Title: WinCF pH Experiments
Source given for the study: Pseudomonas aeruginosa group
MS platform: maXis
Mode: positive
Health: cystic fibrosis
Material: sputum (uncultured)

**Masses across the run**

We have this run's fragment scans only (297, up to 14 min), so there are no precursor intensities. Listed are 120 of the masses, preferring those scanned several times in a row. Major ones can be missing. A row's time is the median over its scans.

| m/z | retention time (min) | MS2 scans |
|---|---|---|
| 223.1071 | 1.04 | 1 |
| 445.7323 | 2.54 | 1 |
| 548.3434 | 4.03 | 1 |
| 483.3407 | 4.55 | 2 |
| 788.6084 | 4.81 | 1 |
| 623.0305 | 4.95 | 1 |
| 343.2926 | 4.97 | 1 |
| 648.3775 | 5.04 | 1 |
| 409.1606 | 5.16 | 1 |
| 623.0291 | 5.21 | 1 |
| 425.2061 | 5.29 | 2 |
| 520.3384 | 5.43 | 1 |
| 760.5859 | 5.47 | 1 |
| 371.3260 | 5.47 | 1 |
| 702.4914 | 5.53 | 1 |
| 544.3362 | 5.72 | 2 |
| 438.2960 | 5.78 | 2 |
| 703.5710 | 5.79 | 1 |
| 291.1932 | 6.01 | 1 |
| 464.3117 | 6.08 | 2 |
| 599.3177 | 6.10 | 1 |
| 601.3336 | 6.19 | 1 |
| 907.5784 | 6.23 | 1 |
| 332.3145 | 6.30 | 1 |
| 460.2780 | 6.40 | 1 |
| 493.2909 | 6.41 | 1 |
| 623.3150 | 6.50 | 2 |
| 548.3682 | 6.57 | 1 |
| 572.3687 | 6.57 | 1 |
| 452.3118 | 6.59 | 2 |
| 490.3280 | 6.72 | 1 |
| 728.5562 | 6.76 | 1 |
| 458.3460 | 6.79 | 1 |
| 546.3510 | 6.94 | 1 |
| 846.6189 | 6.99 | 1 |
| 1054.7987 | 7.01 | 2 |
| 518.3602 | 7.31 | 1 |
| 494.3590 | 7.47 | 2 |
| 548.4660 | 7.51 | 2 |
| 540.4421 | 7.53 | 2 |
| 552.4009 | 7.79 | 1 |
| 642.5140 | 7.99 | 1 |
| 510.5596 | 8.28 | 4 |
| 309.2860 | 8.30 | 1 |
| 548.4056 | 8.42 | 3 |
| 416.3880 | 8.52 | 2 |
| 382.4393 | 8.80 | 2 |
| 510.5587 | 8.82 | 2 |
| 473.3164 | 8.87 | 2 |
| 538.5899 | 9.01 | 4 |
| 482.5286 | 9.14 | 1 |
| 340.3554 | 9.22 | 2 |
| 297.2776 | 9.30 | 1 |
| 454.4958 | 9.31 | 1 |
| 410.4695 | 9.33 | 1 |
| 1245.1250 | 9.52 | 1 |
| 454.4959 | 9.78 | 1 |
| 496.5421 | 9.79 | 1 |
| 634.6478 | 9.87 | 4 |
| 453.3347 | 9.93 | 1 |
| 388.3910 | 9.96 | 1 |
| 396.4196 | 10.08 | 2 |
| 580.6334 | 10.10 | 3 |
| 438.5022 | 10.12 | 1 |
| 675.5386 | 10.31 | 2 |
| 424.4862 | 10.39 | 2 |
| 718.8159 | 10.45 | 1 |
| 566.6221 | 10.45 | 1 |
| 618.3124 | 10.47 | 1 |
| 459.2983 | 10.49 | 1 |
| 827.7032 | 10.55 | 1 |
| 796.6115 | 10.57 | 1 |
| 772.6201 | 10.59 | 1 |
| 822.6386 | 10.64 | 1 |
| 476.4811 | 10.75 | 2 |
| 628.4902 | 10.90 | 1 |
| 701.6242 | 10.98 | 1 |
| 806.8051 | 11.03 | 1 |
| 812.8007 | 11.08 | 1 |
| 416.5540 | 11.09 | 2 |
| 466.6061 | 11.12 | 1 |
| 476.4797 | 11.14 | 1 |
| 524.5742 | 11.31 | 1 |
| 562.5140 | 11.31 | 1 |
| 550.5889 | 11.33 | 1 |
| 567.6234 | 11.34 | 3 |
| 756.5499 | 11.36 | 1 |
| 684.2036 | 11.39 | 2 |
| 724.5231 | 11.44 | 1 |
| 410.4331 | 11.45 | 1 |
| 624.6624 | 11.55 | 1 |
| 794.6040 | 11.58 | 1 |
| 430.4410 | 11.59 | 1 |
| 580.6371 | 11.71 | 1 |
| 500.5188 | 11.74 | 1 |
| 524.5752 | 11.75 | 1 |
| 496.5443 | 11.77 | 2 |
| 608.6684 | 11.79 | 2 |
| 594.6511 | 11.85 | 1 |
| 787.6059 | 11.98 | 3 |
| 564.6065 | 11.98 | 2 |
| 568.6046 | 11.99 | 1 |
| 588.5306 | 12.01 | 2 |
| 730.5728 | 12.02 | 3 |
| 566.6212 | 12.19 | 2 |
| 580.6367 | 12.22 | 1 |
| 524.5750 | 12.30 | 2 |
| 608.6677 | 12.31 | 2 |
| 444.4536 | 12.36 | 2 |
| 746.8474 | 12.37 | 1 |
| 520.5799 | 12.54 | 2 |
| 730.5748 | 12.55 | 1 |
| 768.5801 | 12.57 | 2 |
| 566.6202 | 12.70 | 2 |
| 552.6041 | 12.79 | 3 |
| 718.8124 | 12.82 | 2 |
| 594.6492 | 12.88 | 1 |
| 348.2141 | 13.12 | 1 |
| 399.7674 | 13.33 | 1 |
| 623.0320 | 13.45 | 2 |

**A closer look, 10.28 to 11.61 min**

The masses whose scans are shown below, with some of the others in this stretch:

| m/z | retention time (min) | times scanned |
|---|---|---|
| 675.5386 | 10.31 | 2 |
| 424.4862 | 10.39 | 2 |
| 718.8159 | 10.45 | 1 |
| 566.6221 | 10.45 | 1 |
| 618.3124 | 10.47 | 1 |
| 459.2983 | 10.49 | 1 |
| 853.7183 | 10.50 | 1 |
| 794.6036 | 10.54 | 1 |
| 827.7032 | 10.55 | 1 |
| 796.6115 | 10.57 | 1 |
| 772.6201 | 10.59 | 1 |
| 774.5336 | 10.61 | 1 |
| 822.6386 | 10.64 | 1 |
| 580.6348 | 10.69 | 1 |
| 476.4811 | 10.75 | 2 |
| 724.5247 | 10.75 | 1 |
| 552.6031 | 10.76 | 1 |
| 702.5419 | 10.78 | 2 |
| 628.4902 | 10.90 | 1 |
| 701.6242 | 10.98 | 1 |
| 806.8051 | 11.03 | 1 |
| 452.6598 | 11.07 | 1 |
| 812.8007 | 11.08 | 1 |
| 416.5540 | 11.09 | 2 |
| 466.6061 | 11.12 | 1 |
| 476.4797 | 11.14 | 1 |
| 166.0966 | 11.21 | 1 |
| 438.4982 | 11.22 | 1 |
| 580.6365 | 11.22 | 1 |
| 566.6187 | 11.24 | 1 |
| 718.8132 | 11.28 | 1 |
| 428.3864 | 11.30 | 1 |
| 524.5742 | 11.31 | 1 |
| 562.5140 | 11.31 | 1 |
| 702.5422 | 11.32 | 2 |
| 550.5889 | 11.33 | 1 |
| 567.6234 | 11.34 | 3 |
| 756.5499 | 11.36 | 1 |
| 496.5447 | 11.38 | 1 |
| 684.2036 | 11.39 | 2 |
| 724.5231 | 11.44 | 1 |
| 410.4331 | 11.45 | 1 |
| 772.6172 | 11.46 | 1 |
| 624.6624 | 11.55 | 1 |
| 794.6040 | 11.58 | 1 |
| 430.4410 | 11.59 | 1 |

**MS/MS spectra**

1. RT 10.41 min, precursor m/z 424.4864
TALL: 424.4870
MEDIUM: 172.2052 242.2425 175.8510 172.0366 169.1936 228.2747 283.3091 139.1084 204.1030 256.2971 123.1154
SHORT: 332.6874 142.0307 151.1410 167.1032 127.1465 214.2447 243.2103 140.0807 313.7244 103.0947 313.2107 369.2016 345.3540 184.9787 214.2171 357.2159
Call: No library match. No confident formula. By mass alone: 172.2052 C11H26N+.

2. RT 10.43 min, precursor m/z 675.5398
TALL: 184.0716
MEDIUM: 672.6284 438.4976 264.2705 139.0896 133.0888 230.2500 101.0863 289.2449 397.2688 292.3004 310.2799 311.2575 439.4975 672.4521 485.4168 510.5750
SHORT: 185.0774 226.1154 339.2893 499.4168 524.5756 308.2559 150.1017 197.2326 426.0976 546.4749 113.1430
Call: Lipid: SM 32:1;O2 (C37H75N2O6P, [M+H]+).
Peaks:
524.5756 C35H74NO+
439.4975 C29H63N2+
397.2688 C19H42O6P+
339.2893 C21H39O3+
311.2575 C19H35O3+
292.3004 C20H38N+

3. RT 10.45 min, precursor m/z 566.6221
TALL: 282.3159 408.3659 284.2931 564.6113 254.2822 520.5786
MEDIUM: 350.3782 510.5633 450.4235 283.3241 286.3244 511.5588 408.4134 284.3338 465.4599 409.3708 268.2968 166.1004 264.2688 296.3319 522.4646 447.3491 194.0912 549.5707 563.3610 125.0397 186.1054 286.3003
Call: Best ion formula, uncertain: C38H80NO+. Some main peaks are unassigned, so the spectrum may be mixed.

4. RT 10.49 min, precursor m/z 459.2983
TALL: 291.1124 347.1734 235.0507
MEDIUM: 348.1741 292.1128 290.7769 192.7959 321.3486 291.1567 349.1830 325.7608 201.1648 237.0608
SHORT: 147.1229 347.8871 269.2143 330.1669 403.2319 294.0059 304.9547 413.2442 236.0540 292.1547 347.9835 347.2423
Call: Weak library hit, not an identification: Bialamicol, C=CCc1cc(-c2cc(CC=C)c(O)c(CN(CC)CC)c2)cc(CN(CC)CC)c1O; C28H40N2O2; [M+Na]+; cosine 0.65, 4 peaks. No confident formula. By mass alone: 147.1229 C5H15N4O+.

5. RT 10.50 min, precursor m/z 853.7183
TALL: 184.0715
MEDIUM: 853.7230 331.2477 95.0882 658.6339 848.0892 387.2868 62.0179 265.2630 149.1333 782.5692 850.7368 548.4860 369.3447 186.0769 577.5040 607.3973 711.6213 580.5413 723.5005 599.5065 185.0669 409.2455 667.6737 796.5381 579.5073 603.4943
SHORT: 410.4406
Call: Level 4: C50H98N2O6P+.
Peaks:
853.7230 C50H98N2O6P+ precursor
577.5040 C32H70N2O4P+
369.3447 C22H45N2O2+
265.2630 C17H33N2+
149.1333 C11H17+

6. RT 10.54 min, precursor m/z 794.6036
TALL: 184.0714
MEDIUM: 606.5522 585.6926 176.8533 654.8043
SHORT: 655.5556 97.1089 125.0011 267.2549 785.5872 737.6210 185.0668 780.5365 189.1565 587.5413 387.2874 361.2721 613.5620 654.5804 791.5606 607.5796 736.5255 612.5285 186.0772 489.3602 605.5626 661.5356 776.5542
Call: Lipid: PC O-38:5 (C46H84NO7P, [M+H]+). Sum composition; the individual chains are not resolved.
Peaks:
736.5255 C42H75NO7P+ loss of C4H10
654.5804 C43H76NO3+
607.5796 C43H75O+
587.5413 C39H71O3+
387.2874 C25H39O3+
361.2721 C23H37O3+

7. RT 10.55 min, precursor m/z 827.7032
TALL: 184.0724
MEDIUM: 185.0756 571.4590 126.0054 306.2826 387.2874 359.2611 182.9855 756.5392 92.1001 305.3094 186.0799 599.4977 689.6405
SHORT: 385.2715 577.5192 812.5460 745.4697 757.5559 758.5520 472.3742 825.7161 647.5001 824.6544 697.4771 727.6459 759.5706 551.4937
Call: Level 3: SM 43:2;O2 | C48H95N2O6P | [M+H]+. Sum composition; the individual chains are not resolved.
Peaks:
727.6459 C43H88N2O4P+
571.4590 C32H64N2O4P+
184.0724 C5H15NO4P+
126.0054 C4H2N2O3+•

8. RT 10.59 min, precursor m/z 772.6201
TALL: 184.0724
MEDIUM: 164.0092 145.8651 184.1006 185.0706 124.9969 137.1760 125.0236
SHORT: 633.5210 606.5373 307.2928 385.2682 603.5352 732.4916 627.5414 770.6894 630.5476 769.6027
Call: Level 3: PC O-36:2 | C44H86NO7P | [M+H]+.
Peaks:
633.5210 C36H74O6P+
603.5352 C39H71O4+
184.0724 C5H15NO4P+
125.0236 C6H5O3+

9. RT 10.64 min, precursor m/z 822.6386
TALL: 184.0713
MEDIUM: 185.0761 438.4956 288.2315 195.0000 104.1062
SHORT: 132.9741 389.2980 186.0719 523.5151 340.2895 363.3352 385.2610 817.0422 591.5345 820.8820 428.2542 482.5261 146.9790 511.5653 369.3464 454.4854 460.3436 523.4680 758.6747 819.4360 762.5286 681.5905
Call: Composition C48H89NO7P+; not identified further.

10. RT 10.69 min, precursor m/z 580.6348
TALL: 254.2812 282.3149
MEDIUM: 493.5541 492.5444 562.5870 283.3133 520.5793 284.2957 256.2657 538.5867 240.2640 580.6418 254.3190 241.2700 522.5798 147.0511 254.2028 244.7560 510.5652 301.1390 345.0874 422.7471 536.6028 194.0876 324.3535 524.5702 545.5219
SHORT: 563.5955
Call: Best ion formula, uncertain: C39H82NO+. A better scan would help confirm this. Some main peaks are unassigned, so the spectrum may be mixed.

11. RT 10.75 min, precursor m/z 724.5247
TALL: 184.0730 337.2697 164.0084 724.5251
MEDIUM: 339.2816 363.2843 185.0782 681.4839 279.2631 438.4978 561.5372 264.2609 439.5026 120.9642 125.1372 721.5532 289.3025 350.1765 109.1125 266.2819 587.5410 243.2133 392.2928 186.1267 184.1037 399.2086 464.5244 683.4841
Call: Composition C41H75NO7P+; not identified further. A better scan would help confirm this.

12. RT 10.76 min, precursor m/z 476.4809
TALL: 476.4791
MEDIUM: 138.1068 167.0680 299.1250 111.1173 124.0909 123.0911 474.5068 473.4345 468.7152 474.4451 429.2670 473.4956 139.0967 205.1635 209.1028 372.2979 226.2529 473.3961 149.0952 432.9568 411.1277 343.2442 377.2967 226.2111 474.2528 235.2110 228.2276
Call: Best ion formula, uncertain: C30H63NNaO+. Another ion of the same compound would help confirm this. Some main peaks are unassigned, so the spectrum may be mixed.

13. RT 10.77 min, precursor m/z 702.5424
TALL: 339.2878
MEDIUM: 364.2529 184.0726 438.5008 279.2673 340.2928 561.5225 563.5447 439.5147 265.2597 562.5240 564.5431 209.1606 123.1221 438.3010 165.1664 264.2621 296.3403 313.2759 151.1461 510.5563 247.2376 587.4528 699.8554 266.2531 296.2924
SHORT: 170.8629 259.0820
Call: Best ion formula, uncertain: C39H77NO7P+.
Peaks:
561.5225 C37H69O3+
438.5008 C30H64N+
339.2878 C21H39O3+
296.2924 C19H38NO+
279.2673 C19H35O+
184.0726 C5H15NO4P+

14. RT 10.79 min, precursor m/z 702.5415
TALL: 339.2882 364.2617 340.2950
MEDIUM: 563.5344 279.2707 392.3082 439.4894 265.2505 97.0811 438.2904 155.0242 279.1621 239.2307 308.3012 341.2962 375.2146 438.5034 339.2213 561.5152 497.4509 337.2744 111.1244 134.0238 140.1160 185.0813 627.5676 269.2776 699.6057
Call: A weak lead: PE O-34:2, C39H76NO7P, [M+H]+.
Peaks:
439.4894 C30H63O+
438.5034 C30H64N+
339.2882 C21H39O3+
337.2744 C21H37O3+
279.1621 C19H21NO+•
265.2505 C18H33O+
185.0813 C9H13O4+
134.0238 C7H4NO2+

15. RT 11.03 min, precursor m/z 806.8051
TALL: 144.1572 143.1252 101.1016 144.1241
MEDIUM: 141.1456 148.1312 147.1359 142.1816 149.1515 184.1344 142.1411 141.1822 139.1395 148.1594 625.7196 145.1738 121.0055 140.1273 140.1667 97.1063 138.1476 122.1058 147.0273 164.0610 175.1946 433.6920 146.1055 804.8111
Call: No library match. No confident formula.

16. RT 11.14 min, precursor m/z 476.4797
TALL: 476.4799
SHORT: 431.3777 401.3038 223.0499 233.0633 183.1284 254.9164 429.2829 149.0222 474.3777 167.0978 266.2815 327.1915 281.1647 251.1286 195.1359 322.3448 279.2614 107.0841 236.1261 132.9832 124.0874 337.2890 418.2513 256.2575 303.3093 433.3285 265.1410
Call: Best ion formula, uncertain: C30H63NNaO+. Another ion of the same compound would help confirm this.

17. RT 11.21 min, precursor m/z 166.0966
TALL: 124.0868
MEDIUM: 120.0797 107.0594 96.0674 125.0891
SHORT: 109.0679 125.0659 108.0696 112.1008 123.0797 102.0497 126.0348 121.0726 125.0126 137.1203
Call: Likely formula C8H11N3O ([M+H]+, ion C8H12N3O+).
Peaks:
124.0868 C6H10N3+ loss of C2H2O
107.0594 C6H7N2+ loss of C2H5NO

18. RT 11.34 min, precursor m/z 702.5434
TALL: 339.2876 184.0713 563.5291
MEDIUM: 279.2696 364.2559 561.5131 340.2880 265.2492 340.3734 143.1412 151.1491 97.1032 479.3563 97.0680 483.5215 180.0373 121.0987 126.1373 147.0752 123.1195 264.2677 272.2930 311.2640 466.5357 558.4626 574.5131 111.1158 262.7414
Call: Best ion formula, uncertain: C39H77NO7P+. A better scan would help confirm this.

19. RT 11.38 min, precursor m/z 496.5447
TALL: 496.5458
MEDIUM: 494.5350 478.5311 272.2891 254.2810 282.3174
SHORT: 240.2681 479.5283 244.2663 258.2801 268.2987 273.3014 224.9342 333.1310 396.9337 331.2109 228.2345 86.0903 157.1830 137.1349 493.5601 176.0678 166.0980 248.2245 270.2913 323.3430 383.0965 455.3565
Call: Best ion formula, uncertain: C33H70NO+.

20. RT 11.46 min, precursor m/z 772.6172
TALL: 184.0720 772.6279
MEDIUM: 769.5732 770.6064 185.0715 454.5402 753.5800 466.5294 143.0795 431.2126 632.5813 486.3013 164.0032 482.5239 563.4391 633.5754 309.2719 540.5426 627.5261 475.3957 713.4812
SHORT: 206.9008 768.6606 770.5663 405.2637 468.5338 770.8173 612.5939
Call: Level 3: PC O-36:2 | C44H86NO7P | [M+H]+.
Peaks:
772.6279 C44H87NO7P+ precursor
612.5939 C38H78NO4+
563.4391 C31H64O6P+
184.0720 C5H15NO4P+

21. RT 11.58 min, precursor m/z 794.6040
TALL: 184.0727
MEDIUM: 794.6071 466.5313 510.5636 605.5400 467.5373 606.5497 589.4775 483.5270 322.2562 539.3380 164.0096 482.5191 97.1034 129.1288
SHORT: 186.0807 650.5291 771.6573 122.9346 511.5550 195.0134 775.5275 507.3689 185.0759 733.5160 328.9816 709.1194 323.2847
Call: Level 3: PC O-38:5 | C46H84NO7P | [M+H]+.
Peaks:
794.6071 C46H85NO7P+ precursor
650.5291 C39H73NO4P+
589.4775 C37H66O3P+
510.5636 C34H72NO+
466.5313 C32H68N+
184.0727 C5H15NO4P+
164.0096 C4H7NO4P+

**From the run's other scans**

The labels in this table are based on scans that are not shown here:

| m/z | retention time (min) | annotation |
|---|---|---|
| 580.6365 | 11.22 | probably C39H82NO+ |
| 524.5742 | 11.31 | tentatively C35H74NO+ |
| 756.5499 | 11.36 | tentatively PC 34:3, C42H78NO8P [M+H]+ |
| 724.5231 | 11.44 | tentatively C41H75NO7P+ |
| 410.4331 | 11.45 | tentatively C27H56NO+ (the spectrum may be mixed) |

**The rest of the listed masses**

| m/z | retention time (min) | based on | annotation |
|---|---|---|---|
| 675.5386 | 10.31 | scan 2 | SM 32:1;O2, C37H75N2O6P [M+H]+ |
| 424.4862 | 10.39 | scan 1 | unknown |
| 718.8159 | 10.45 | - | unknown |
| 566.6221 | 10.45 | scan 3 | tentatively C38H80NO+ (the spectrum may be mixed) |
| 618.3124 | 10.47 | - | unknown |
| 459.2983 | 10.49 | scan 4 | unknown |
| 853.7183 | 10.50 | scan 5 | C50H98N2O6P+ |
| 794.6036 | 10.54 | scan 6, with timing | PC O-38:5, C46H84NO7P [M+H]+, though it may just be [M+Na]+ of the molecule that gives 772.6201 (PC O-36:2) |
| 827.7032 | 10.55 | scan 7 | SM 43:2;O2, C48H95N2O6P [M+H]+ |
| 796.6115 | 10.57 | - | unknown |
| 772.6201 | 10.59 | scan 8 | PC O-36:2, C44H86NO7P [M+H]+ |
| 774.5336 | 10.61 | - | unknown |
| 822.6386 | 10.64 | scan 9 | probably C48H89NO7P+ |
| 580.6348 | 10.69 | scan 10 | tentatively C39H82NO+ (the spectrum may be mixed) |
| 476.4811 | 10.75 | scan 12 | tentatively C30H63NNaO+ (the spectrum may be mixed) |
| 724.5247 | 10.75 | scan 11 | probably C41H75NO7P+ |
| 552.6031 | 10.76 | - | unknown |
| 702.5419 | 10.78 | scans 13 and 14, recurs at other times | tentatively PE O-34:2, C39H76NO7P [M+H]+ (perhaps background, or a peak's tail) |
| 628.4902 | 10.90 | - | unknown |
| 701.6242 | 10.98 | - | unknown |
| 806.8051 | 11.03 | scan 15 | unknown |
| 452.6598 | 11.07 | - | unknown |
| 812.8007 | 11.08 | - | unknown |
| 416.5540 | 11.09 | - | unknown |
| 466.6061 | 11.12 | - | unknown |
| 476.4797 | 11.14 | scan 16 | tentatively C30H63NNaO+ |
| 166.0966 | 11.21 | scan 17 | probably C8H11N3O [M+H]+ |
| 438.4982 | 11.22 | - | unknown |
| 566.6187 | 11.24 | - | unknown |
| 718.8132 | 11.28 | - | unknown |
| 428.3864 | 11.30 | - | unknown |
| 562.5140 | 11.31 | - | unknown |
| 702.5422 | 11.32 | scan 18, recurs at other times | tentatively C39H77NO7P+ (perhaps background, or a peak's tail) |
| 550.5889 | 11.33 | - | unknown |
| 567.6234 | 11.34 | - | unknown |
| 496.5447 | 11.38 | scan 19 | tentatively C33H70NO+ |
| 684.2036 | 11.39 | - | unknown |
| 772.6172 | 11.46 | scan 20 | PC O-36:2, C44H86NO7P [M+H]+ |
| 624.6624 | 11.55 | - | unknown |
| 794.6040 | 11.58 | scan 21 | PC O-38:5, C46H84NO7P [M+H]+ |
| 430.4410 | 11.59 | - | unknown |